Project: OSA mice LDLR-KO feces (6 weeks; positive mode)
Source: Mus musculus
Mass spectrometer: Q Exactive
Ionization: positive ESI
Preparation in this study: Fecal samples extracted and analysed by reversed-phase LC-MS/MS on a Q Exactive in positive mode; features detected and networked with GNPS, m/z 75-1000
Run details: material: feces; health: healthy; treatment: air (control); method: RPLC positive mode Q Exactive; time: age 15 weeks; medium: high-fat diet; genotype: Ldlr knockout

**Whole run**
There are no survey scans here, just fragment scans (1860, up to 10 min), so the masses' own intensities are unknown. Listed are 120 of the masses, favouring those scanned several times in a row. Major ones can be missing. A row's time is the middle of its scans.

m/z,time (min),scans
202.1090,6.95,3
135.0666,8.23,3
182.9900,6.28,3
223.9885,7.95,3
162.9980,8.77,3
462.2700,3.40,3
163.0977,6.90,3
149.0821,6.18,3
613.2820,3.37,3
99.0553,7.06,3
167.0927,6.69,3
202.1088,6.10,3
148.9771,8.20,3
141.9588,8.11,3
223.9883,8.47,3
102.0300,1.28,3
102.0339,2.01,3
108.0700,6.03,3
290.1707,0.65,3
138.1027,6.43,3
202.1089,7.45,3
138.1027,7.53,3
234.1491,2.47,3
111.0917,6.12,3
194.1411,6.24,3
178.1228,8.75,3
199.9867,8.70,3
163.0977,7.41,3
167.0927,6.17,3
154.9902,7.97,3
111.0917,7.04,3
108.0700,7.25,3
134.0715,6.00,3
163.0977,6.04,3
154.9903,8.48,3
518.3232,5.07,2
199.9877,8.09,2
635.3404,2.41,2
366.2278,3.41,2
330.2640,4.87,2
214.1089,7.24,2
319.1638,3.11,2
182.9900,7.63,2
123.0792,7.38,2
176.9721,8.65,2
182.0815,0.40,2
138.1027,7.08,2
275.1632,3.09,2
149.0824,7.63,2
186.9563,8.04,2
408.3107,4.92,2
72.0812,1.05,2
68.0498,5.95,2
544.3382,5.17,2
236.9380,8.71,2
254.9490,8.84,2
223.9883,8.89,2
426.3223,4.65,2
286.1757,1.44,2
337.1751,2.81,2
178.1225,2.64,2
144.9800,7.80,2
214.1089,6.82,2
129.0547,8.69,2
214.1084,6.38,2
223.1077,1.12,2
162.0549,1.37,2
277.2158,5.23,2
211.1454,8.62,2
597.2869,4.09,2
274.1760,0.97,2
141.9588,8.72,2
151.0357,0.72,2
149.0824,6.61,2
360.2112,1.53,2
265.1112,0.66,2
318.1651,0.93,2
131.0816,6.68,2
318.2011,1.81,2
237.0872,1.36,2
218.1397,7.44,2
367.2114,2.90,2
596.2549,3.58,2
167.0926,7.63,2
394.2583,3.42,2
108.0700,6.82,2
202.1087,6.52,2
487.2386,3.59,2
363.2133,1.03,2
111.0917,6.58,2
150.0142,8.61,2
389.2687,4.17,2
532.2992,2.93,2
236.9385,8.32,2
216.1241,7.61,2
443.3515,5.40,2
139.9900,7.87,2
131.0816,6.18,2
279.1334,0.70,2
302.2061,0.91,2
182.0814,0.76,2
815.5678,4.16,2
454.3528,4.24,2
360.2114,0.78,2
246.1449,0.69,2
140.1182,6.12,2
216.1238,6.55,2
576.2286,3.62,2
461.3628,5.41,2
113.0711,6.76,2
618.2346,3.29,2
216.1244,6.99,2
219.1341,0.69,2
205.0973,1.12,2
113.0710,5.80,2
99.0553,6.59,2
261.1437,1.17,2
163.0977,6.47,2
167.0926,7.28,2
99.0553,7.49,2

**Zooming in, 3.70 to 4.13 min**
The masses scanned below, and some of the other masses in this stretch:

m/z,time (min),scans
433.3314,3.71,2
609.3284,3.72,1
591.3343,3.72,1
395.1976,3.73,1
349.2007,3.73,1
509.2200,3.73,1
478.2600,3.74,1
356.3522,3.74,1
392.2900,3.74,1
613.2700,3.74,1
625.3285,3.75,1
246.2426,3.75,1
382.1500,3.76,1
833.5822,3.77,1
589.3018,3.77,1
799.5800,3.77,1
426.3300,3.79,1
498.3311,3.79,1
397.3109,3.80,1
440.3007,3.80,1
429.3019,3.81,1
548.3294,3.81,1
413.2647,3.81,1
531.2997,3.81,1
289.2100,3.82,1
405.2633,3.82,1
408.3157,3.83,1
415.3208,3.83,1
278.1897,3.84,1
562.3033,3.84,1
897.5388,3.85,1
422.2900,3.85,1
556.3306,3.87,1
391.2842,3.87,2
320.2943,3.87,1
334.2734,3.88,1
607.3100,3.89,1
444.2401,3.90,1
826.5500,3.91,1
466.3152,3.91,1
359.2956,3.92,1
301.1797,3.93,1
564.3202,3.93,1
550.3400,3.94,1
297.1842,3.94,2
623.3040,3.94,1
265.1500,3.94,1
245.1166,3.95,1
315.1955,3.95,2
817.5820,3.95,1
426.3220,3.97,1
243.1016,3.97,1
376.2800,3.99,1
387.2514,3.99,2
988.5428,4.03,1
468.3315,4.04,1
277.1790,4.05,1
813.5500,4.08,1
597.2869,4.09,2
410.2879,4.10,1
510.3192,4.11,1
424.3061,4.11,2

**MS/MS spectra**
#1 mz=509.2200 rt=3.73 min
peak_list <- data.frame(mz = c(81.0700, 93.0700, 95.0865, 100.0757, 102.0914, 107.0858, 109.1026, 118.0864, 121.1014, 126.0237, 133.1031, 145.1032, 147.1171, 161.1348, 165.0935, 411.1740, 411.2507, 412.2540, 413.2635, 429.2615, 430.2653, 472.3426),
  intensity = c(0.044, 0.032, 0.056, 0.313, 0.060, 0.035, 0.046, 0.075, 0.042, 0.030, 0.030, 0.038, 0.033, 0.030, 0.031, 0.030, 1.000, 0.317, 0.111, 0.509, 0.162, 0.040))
C24H38NaO8S+; most likely C24H38O8S as [M+Na]+. No structure assigned. Likely class: Steroids and steroid derivatives.
Candidates for C24H38O8S [M+Na]+, with the chance of each: CC(CCC(=O)O)C1CCC2C3C(OS(=O)(=O)O)CC4CC(=O)CCC4(C)C3CC(O)C12C (0.07); CC(CCC(=O)O)C1CCC2C3C(O)CC4CC(OS(=O)(=O)O)CCC4(C)C3CC(=O)C12C (in silico) (0.04); other (0.89)
Fragment ions: 81.0700 C6H9+; 95.0865 C7H11+; 121.1014 C9H13+; 411.2507 C24H36NaO4+ (H2O4S lost); 413.2635 C24H38NaO4+ (O4S lost); 429.2615 C24H38NaO5+ (SO3 lost)

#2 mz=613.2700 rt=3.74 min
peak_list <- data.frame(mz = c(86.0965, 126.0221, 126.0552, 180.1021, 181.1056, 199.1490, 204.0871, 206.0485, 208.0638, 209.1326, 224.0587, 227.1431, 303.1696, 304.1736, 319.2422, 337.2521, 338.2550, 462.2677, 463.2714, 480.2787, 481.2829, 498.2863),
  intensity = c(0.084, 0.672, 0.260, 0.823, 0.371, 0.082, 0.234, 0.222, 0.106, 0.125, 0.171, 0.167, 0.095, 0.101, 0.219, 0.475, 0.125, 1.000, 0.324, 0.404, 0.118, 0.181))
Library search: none. No confident formula. Small ions: 86.0965 C5H12N+.

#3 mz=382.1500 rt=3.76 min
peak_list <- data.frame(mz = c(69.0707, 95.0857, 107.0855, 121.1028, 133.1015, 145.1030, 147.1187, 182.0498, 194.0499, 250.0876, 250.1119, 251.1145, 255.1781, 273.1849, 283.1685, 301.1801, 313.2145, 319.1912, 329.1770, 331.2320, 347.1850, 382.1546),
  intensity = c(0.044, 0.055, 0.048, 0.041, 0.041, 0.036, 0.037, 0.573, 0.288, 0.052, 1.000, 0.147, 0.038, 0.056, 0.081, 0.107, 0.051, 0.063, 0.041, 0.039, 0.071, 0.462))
Ion formula probably C18H24NO8+. This spectrum alone may not be enough to confirm it. Much of the strong signal is not assigned to this ion.

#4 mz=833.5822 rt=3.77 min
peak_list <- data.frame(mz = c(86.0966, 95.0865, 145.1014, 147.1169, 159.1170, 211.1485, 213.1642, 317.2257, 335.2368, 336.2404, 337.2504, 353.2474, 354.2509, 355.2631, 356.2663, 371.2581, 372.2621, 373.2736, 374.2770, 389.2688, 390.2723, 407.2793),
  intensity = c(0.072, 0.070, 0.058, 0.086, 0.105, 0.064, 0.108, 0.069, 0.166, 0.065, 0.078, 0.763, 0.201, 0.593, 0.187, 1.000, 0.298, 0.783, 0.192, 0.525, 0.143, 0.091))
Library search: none. No confident formula. Small ions: 159.1170 C12H15+, 147.1169 C11H15+, 145.1014 C11H13+, 95.0865 C7H11+, 86.0966 C5H12N+.

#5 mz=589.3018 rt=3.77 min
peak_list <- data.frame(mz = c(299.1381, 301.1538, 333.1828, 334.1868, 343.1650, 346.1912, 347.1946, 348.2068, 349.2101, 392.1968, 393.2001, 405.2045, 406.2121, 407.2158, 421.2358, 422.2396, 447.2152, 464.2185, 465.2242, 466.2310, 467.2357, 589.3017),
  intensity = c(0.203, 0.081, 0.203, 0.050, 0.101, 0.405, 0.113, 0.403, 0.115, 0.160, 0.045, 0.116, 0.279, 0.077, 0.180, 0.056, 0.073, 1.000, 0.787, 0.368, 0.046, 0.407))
C33H41N4O6+; most likely C33H40N4O6 as [M+H]+. No structure assigned. Likely class: Tetrapyrroles and derivatives.
Candidates for C33H40N4O6 [M+H]+, with the chance of each: CC=C1C(=CC2=NC(=Cc3[nH]c(CC4NC(=O)C(CC)=C4C)c(C)c3CCC(=O)O)C(CCC(=O)O)=C2C)NC(=O)C1C (in silico) (0.10); other (0.90)
Fragment ions: 299.1381 C17H19N2O3+; 301.1538 C17H21N2O3+; 343.1650 C19H23N2O4+; 346.1912 C22H24N3O+; 348.2068 C22H26N3O+; 392.1968 C23H26N3O3+; 406.2121 C24H28N3O3+; 447.2152 C28H31O5+; 464.2185 C26H30N3O5+; 465.2242 C28H33O6+; 466.2310 C26H32N3O5+; 589.3017 C33H41N4O6+ precursor

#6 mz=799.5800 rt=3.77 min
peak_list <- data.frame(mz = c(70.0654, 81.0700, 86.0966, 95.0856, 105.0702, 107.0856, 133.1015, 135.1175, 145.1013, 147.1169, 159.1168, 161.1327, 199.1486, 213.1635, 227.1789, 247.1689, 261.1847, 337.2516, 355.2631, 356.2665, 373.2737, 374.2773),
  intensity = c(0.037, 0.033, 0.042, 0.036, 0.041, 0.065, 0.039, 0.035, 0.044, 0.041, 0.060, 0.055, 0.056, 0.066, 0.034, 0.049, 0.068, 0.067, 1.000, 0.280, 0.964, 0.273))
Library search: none. No confident formula. Small ions: 161.1327 C12H17+, 159.1168 C12H15+, 107.0856 C8H11+.

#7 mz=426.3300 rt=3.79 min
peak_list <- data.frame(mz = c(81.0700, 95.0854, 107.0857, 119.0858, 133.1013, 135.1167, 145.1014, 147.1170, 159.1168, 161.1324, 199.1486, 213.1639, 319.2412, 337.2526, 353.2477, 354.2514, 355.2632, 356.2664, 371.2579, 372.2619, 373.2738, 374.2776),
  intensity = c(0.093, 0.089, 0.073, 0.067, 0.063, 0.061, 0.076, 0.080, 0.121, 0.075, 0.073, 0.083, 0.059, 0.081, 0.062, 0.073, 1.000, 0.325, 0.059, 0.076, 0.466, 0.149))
Level 4: C23H40N2O4 | [M+NH4]+.
Fragment ions: 81.0700 C6H9+; 95.0854 C7H11+; 107.0857 C8H11+; 119.0858 C9H11+; 133.1013 C10H13+; 135.1167 C10H15+; 145.1014 C11H13+; 147.1170 C11H15+; 159.1168 C12H15+; 161.1324 C12H17+; 199.1486 C15H19+; 213.1639 C16H21+

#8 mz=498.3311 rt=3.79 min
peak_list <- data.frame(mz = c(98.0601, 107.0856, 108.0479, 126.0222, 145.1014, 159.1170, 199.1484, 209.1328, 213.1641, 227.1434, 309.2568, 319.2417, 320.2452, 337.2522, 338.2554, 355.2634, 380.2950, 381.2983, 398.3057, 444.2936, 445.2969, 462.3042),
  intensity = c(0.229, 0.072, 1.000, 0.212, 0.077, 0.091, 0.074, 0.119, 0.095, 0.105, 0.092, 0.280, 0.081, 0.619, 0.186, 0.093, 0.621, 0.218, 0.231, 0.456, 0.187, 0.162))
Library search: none. No confident formula. Small ions: 159.1170 C12H15+, 145.1014 C11H13+, 107.0856 C8H11+.

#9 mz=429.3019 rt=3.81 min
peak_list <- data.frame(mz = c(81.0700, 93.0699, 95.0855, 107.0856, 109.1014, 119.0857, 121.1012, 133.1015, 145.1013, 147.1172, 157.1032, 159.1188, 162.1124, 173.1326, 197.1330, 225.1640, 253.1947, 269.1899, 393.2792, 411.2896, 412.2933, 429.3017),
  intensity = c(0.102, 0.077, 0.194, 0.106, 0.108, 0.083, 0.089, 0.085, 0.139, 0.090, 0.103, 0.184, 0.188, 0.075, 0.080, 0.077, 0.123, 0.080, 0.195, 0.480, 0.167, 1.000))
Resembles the [M+H-2H2O]+ spectrum of a known compound (CC(CCCC(C)C1CCC2C3C(O)CC4CC(O)C(O)CC4(C)C3CC(O)C12C)C(=O)O, m/z 431.3156); the precursor differs by -H2. (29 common, 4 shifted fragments) That gives C27H41O4+. Treat the relationship as a lead only.
Fragment ions: 93.0699 C7H9+; 95.0855 C7H11+; 107.0856 C8H11+; 109.1014 C8H13+; 119.0857 C9H11+; 121.1012 C9H13+; 133.1015 C10H13+; 145.1013 C11H13+; 147.1172 C11H15+; 173.1326 C13H17+; 197.1330 C15H17+; 225.1640 C17H21+; 253.1947 C19H25+; 269.1899 C19H25O+; 393.2792 C27H37O2+ (2 H2O lost); 411.2896 C27H39O3+ (H2O lost); 429.3017 C27H41O4+ precursor

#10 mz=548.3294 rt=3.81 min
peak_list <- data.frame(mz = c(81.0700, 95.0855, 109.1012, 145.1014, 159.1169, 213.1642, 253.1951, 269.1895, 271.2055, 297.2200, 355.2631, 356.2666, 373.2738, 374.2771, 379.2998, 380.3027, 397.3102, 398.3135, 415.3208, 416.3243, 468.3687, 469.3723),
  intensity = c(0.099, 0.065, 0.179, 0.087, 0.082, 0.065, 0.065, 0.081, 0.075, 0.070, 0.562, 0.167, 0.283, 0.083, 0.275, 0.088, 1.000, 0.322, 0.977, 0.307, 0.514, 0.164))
Ion formula probably C27H50NO8S+.

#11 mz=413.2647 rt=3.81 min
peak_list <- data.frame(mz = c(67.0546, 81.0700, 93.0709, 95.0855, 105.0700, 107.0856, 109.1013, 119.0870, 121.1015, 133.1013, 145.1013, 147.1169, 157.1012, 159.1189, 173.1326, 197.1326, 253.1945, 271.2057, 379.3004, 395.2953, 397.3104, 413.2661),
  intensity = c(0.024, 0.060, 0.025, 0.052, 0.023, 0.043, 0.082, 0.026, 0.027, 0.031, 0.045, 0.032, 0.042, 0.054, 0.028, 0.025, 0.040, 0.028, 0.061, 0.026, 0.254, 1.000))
C24H38NaO4+; most likely C24H38O4 as [M+Na]+. No structure assigned. Likely class: Steroids and steroid derivatives.
Candidates for C24H38O4 [M+Na]+, with the chance of each: Apocholic acid, CC(CCC(=O)O)C1CCC2=C3CCC4CC(O)CCC4(C)C3CC(O)C21C (0.18); CC(CCC(=O)O)C1CCC2C3CC(=O)C4CC(O)CCC4(C)C3CCC12C (0.10); 3a,7k-chenodeoxy-cholic-acid, CC(CCC(=O)O)C1CCC2C3C(=O)CC4CC(O)CCC4(C)C3CCC12C (0.08); 3beta-Hydroxy-11-oxo-5beta-cholan-24-oic Acid, CC(CCC(=O)O)C1CCC2C3CCC4CC(O)CCC4(C)C3C(=O)CC12C (0.03); other (0.61)
Fragment ions: 67.0546 C5H7+; 81.0700 C6H9+; 93.0709 C7H9+; 95.0855 C7H11+; 105.0700 C8H9+; 107.0856 C8H11+; 109.1013 C8H13+; 121.1015 C9H13+; 133.1013 C10H13+; 145.1013 C11H13+; 147.1169 C11H15+; 157.1012 C12H13+; 173.1326 C13H17+; 197.1326 C15H17+; 271.2057 C19H27O+; 413.2661 C24H38NaO4+ precursor

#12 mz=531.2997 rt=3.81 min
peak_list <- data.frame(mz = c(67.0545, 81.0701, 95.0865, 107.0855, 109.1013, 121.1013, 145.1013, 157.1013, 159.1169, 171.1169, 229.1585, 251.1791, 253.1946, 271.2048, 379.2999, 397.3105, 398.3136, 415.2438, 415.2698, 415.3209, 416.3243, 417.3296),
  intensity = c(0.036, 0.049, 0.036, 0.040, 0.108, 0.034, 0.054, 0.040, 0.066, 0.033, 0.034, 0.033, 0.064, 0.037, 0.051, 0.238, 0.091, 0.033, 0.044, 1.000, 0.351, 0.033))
C27H47O8S+; most likely C27H46O8S as [M+H]+. No structure assigned.

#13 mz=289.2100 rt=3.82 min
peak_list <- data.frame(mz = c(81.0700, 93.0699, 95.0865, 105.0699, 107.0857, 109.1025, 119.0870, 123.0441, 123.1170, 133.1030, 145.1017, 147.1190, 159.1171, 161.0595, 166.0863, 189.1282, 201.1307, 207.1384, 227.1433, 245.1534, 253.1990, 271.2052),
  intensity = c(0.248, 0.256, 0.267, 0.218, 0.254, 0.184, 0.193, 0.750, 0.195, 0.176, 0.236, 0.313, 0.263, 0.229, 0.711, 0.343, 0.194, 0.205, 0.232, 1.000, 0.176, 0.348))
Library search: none. No confident formula. Small ions: 81.0700 C6H9+.

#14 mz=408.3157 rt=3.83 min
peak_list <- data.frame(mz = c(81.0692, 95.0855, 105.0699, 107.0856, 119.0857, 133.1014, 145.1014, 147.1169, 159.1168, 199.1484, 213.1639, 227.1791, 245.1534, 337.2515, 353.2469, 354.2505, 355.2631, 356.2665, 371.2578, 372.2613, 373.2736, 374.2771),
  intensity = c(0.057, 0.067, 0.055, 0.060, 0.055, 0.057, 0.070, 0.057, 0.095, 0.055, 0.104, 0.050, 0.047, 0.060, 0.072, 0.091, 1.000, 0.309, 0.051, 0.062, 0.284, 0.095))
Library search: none. No confident formula. Small ions: 159.1168 C12H15+, 147.1169 C11H15+, 145.1014 C11H13+, 133.1014 C10H13+, 119.0857 C9H11+, 107.0856 C8H11+, 105.0699 C8H9+, 95.0855 C7H11+.

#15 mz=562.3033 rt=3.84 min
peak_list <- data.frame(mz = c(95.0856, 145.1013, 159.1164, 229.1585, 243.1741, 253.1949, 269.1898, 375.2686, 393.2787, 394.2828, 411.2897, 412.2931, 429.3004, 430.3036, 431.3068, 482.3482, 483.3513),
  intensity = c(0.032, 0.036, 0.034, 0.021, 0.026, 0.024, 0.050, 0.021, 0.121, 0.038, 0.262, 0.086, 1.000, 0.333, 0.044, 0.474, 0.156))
Ion formula probably C27H48NO9S+.
Fragment ions: 269.1898 C19H25O+; 429.3004 C24H45O4S+; 482.3482 C27H48NO6+ (SO3 lost)

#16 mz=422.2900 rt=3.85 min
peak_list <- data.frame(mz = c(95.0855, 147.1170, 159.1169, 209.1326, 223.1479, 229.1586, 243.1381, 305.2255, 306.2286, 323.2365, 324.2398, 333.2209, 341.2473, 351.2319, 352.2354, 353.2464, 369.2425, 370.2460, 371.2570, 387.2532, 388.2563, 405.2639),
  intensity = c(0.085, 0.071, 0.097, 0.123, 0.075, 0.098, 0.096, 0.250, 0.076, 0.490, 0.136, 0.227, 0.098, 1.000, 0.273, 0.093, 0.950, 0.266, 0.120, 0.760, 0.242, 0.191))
[M+NH4]+ of C24H36O5; a weak lead is 3a-7,12-diketo-cholanic-acid, CC(CCC(=O)O)C1CCC2C3C(=O)CC4CC(O)CCC4(C)C3CC(=O)C12C or something close to it. Likely class: Steroids and steroid derivatives.
Candidates for C24H36O5 [M+NH4]+, with the chance of each: 3a-7,12-diketo-cholanic-acid, CC(CCC(=O)O)C1CCC2C3C(=O)CC4CC(O)CCC4(C)C3CC(=O)C12C (0.34); 3alpha-Hydroxy-1,7-dioxo-5beta-cholan-24-oic Acid, CC(CCC(=O)O)C1CCC2C3C(=O)CC4CC(O)CC(=O)C4(C)C3CCC12C (0.05); CC(CCC(=O)O)C1CCC2C3CC(=O)C4CC(=O)CCC4(C)C3CC(O)C12C (0.03); other (0.58)
Fragment ions: 95.0855 C7H11+; 147.1170 C11H15+; 159.1169 C12H15+; 209.1326 C16H17+; 223.1479 C17H19+; 229.1586 C16H21O+; 305.2255 C23H29+; 323.2365 C23H31O+; 333.2209 C24H29O+; 341.2473 C23H33O2+; 351.2319 C24H31O2+; 369.2425 C24H33O3+ (2 H2O + NH3 lost); 387.2532 C24H35O4+ (H2O + NH3 lost); 405.2639 C24H37O5+ (NH3 lost)

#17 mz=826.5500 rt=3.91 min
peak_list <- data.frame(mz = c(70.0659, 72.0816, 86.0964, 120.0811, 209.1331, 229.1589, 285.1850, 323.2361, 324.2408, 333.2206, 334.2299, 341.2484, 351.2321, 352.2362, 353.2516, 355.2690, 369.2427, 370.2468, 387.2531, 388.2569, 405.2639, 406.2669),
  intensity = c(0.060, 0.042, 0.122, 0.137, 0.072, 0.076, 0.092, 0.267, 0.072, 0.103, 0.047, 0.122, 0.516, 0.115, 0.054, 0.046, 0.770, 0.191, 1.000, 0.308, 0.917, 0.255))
Comes out with scan 16, and the two masses fit one molecule, C24H36O5, as [M+NH4]+ there and [2M+NH4]+ here. That would make the ion C48H76NO10+.
Fragment ions: 70.0659 C4H8N+; 72.0816 C4H10N+; 86.0964 C5H12N+; 120.0811 C8H10N+; 209.1331 C16H17+; 229.1589 C16H21O+; 285.1850 C19H25O2+; 323.2361 C23H31O+; 333.2206 C24H29O+; 341.2484 C23H33O2+; 351.2321 C24H31O2+; 353.2516 C17H37O7+; 369.2427 C24H33O3+; 387.2531 C24H35O4+; 405.2639 C24H37O5+

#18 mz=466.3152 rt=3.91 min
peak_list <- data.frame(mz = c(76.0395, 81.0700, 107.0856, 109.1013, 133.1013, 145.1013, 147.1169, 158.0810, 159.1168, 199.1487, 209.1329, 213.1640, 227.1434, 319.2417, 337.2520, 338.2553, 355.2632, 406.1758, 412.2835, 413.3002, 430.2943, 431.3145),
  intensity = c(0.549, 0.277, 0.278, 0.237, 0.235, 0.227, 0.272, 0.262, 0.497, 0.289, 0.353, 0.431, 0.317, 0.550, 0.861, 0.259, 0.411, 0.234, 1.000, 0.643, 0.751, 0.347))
C26H43NO6, [M+H]+: glycocholic acid or an isomer (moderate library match). CC(CCC(=O)NCC(=O)O)C1CCC2C3C(O)CC4CC(O)CCC4(C)C3CC(O)C12C. (Steroids and steroid derivatives).
Fragment ions: 76.0395 C2H6NO2+; 81.0700 C6H9+; 107.0856 C8H11+; 109.1013 C8H13+; 133.1013 C10H13+; 145.1013 C11H13+; 147.1169 C11H15+; 158.0810 C7H12NO3+; 159.1168 C12H15+; 199.1487 C15H19+; 209.1329 C16H17+; 213.1640 C16H21+; 227.1434 C16H19O+; 319.2417 C24H31+; 337.2520 C24H33O+; 355.2632 C24H35O2+; 412.2835 C26H38NO3+ (3 H2O lost); 430.2943 C26H40NO4+ (2 H2O lost)

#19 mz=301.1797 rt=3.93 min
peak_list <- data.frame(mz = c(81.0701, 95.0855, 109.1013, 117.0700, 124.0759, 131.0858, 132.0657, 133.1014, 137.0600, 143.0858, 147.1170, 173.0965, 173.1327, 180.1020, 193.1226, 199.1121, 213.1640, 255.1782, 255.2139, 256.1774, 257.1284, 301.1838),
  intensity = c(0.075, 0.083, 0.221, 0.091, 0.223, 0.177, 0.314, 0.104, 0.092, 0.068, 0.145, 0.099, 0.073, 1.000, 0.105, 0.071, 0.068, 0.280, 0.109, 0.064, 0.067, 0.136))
Ion formula probably C19H25O3+. This ion alone may not settle the call. Much of the strong signal is not assigned to this ion.

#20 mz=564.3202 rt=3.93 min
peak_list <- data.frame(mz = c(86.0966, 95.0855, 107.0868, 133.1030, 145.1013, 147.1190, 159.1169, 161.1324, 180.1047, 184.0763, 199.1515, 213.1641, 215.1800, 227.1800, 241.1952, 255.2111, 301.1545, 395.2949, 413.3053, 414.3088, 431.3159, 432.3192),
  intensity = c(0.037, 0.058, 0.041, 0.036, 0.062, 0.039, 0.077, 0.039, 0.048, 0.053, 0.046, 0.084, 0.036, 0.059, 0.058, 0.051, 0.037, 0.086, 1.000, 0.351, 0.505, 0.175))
C27H50NO9S+; most likely C27H46O9S as [M+NH4]+. No structure assigned.

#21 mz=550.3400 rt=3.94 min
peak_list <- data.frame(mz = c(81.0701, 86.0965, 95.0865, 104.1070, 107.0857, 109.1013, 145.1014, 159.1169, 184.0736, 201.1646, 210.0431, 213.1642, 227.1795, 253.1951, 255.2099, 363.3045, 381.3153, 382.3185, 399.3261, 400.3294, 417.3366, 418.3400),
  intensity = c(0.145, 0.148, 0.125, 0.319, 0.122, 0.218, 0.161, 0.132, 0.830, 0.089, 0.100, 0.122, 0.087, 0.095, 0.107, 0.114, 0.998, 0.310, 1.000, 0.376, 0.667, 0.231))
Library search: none. No confident formula. Small ions: 159.1169 C12H15+, 145.1014 C11H13+, 109.1013 C8H13+, 107.0857 C8H11+, 104.1070 C5H14NO+, 95.0865 C7H11+, 86.0965 C5H12N+, 81.0701 C6H9+. Possible markers: 104.1070 (choline).

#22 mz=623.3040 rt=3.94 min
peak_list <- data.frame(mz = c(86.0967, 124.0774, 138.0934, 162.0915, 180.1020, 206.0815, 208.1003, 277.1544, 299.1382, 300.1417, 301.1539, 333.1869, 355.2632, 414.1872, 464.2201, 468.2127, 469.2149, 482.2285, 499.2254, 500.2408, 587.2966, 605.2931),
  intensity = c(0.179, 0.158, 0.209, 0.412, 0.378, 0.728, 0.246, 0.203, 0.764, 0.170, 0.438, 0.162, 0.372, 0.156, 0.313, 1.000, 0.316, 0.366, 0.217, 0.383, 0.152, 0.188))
C33H43N4O8+; most likely C33H42N4O8 as [M+H]+. No structure assigned. Likely class: Tetrapyrroles and derivatives.
Fragment ions: 86.0967 C5H12N+; 162.0915 C10H12NO+; 180.1020 C10H14NO2+; 206.0815 C11H12NO3+; 208.1003 C14H12N2+•; 277.1544 C15H21N2O3+; 299.1382 C17H19N2O3+; 301.1539 C17H21N2O3+; 333.1869 C23H25O2+; 355.2632 C24H35O2+; 468.2127 C25H30N3O6+; 482.2285 C26H32N3O6+; 499.2254 C30H31N2O5+; 605.2931 C33H41N4O7+ (H2O lost)

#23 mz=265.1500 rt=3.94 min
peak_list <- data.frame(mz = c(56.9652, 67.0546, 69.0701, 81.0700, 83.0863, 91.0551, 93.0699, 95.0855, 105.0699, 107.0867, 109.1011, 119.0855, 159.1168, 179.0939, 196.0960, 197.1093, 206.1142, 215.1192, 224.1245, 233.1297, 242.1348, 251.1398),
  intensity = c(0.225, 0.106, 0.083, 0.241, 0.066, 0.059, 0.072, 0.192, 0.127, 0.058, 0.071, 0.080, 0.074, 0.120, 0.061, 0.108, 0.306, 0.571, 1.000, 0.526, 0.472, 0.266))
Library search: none. No confident formula.

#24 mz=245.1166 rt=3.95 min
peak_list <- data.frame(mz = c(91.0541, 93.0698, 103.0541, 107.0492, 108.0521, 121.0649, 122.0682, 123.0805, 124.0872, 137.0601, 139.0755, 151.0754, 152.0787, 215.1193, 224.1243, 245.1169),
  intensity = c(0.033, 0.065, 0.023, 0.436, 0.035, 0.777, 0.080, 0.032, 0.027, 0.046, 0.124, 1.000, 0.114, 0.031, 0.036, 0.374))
Likely Batatasin IV, COc1cc(O)cc(CCc2ccccc2O)c1 or a close isomer (C15H16O3, [M+H]+). Likely class: Stilbenes.
Candidates for C15H16O3 [M+H]+, with the chance of each: Batatasin IV, COc1cc(O)cc(CCc2ccccc2O)c1 (0.42); COc1cc(O)cc(CCc2ccc(O)cc2)c1 (0.23); batatasin III, COc1cc(O)cc(CCc2cccc(O)c2)c1 (0.09); other (0.26)
Fragment ions: 93.0698 C7H9+; 107.0492 C7H7O+; 121.0649 C8H9O+; 137.0601 C8H9O2+; 139.0755 C8H11O2+; 151.0754 C9H11O2+ (C6H6O lost); 245.1169 C15H17O3+ precursor

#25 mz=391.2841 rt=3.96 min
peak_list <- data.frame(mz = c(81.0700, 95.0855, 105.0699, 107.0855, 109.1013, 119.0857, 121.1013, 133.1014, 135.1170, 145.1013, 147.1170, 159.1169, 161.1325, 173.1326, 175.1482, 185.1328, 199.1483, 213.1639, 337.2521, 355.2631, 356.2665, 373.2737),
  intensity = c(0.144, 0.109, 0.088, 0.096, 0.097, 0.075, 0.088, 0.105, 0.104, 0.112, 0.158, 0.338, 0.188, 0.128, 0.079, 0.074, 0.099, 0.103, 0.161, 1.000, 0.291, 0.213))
Likely cholic acid, CC(CCC(=O)O)C1CCC2C3C(O)CC4CC(O)CCC4(C)C3CC(O)C12C or a close isomer (C24H40O5, [M+H-H2O]+). Likely class: Steroids and steroid derivatives.
Candidates, with the chance of each: cholic acid, CC(CCC(=O)O)C1CCC2C3C(O)CC4CC(O)CCC4(C)C3CC(O)C12C as [M+H-H2O]+ (0.35); CC(CCC(=O)O)C1CCC2C3CCC4CC(O)CCC4(C)C34OC4CC12C as [M+H]+ (0.04); 3beta-Hydroxy-11-oxo-5beta-cholan-24-oic Acid, CC(CCC(=O)O)C1CCC2C3CCC4CC(O)CCC4(C)C3C(=O)CC12C as [M+H]+ (0.04); CC(CCC(=O)O)C1CCC2C3C(O)CC4CC(O)CCC4(C)C3C(O)CC12C as [M+H-H2O]+ (0.04); 3alpha,12alpha,15alpha-Trihydroxy-5beta-cholan-24-oic Acid, CC(CCC(=O)O)C1CC(O)C2C3CCC4CC(O)CCC4(C)C3CC(O)C12C as [M+H-H2O]+ (0.04); other (0.49)
Fragment ions: 81.0700 C6H9+; 95.0855 C7H11+; 105.0699 C8H9+; 107.0855 C8H11+; 109.1013 C8H13+; 119.0857 C9H11+; 121.1013 C9H13+; 133.1014 C10H13+; 135.1170 C10H15+; 145.1013 C11H13+; 147.1170 C11H15+; 159.1169 C12H15+; 161.1325 C12H17+; 173.1326 C13H17+; 175.1482 C13H19+; 185.1328 C14H17+; 199.1483 C15H19+; 213.1639 C16H21+; 337.2521 C24H33O+ (3 H2O lost); 355.2631 C24H35O2+ (2 H2O lost); 373.2737 C24H37O3+ (H2O lost)

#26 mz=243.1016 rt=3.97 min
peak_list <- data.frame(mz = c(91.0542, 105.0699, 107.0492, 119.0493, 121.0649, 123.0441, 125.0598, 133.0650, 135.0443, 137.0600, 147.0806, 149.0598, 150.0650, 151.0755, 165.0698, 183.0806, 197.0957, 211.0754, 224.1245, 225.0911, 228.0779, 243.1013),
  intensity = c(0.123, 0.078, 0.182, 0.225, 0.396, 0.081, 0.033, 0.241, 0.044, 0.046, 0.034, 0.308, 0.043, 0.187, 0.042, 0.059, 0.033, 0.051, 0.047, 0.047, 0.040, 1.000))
The ion is C15H15O3+. Likely class: Stilbenes.
Fragment ions: 91.0542 C7H7+; 105.0699 C8H9+; 107.0492 C7H7O+; 119.0493 C8H7O+; 121.0649 C8H9O+; 123.0441 C7H7O2+; 125.0598 C7H9O2+; 133.0650 C9H9O+; 135.0443 C8H7O2+; 137.0600 C8H9O2+; 147.0806 C10H11O+ (C5H4O2 lost); 149.0598 C9H9O2+ (C6H6O lost); 151.0755 C9H11O2+ (C6H4O lost); 165.0698 C13H9+ (C2H6O3 lost); 183.0806 C13H11O+ (C2H4O2 lost); 197.0957 C14H13O+ (CH2O2 lost); 211.0754 C14H11O2+ (CH4O lost); 225.0911 C15H13O2+ (H2O lost); 228.0779 C14H12O3+•; 243.1013 C15H15O3+ precursor

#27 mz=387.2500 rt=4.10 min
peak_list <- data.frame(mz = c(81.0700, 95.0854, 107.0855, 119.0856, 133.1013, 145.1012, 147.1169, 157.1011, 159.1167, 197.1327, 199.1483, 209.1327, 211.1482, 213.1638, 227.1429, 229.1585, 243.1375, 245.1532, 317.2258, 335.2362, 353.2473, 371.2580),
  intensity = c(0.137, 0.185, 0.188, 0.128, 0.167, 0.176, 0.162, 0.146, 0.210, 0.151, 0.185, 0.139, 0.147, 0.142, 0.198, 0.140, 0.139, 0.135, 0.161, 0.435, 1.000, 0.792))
The ion is C24H35O4+. Likely class: Steroids and steroid derivatives.
Fragment ions: 81.0700 C6H9+; 95.0854 C7H11+; 107.0855 C8H11+; 119.0856 C9H11+; 133.1013 C10H13+; 145.1012 C11H13+; 147.1169 C11H15+; 157.1011 C12H13+; 159.1167 C12H15+; 197.1327 C15H17+; 199.1483 C15H19+; 209.1327 C16H17+; 211.1482 C16H19+; 213.1638 C16H21+; 227.1429 C16H19O+; 229.1585 C16H21O+; 243.1375 C16H19O2+; 245.1532 C16H21O2+

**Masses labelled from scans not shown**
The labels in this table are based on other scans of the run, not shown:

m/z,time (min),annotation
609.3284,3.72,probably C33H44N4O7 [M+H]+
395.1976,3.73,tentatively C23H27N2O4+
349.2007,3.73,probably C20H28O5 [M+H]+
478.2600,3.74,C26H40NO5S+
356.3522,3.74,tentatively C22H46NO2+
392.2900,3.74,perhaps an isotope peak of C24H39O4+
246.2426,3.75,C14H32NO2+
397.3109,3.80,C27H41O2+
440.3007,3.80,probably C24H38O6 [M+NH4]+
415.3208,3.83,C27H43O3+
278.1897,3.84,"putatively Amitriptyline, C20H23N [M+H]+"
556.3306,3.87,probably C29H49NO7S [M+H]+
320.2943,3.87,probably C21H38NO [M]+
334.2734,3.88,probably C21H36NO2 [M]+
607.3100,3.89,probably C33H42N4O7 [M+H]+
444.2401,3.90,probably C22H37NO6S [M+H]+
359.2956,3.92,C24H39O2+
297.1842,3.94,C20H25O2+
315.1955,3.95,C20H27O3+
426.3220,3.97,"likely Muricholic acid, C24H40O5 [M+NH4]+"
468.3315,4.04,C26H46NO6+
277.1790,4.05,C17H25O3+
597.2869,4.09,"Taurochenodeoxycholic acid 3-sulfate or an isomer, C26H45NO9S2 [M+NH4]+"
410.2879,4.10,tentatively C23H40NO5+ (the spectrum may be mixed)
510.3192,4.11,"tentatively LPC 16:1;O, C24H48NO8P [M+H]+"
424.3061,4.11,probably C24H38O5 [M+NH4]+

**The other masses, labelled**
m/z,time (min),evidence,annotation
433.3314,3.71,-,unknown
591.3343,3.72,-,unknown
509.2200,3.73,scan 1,probably C24H38O8S [M+Na]+
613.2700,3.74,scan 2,unknown
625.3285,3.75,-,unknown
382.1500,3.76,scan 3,tentatively C18H24NO8+ (the spectrum may be mixed)
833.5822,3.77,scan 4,unknown
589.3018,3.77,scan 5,probably C33H40N4O6 [M+H]+
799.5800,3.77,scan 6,unknown
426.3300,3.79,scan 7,probably C23H40N2O4 [M+NH4]+
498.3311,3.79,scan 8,unknown
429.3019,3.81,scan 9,C27H41O4+
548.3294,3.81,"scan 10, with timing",probably [M+NH4]+ of the molecule that gives 531.2997 (C27H46O8S)
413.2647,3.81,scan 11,probably C24H38O4 [M+Na]+
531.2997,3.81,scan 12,probably C27H46O8S [M+H]+
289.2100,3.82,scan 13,unknown
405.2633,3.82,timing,"probably [M+H]+ of the molecule that gives 422.2900 (tentatively 3a-7,12-diketo-cholanic-acid or an isomer)"
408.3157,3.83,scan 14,unknown
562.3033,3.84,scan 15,tentatively C27H48NO9S+
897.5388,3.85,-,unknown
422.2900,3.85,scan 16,"tentatively 3a-7,12-diketo-cholanic-acid or an isomer, C24H36O5 [M+NH4]+"
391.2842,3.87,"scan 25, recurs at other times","likely cholic acid or an isomer, C24H40O5 [M+H-H2O]+ (perhaps background, or a peak's tail)"
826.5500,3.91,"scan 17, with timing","probably [2M+NH4]+ of the molecule that gives 422.2900 (tentatively 3a-7,12-diketo-cholanic-acid or an isomer)"
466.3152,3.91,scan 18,"tentatively glycocholic acid or an isomer, C26H43NO6 [M+H]+"
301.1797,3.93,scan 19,tentatively C19H25O3+ (the spectrum may be mixed)
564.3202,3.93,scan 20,probably C27H46O9S [M+NH4]+
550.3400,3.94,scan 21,unknown
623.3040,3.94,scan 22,probably C33H42N4O8 [M+H]+
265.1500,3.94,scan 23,unknown
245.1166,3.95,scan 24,"likely Batatasin IV or an isomer, C15H16O3 [M+H]+"
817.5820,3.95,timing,probably [2M+H]+ of the molecule that gives 426.3220 (likely Muricholic acid)
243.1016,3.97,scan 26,C15H15O3+
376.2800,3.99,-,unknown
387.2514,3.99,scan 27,C24H35O4+
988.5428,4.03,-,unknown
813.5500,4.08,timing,probably [2M+H]+ of the molecule that gives 424.3061 (C24H38O5)

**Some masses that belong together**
- At 3.81 min, 2 masses probably come from one molecule, C27H46O8S: 531.2997 [M+H]+ and 548.3294 [M+NH4]+.
- At 3.85 min, 3 masses probably come from one molecule, tentatively 3a-7,12-diketo-cholanic-acid or an isomer (C24H36O5): 422.2900 [M+NH4]+, 405.2633 [M+H]+ and 826.5500 [2M+NH4]+.
- At 3.97 min, 2 masses probably come from one molecule, likely Muricholic acid (C24H40O5): 426.3220 [M+NH4]+ and 817.5820 [2M+H]+.
- At 4.11 min, 2 masses probably come from one molecule, C24H38O5: 424.3061 [M+NH4]+ and 813.5500 [2M+H]+.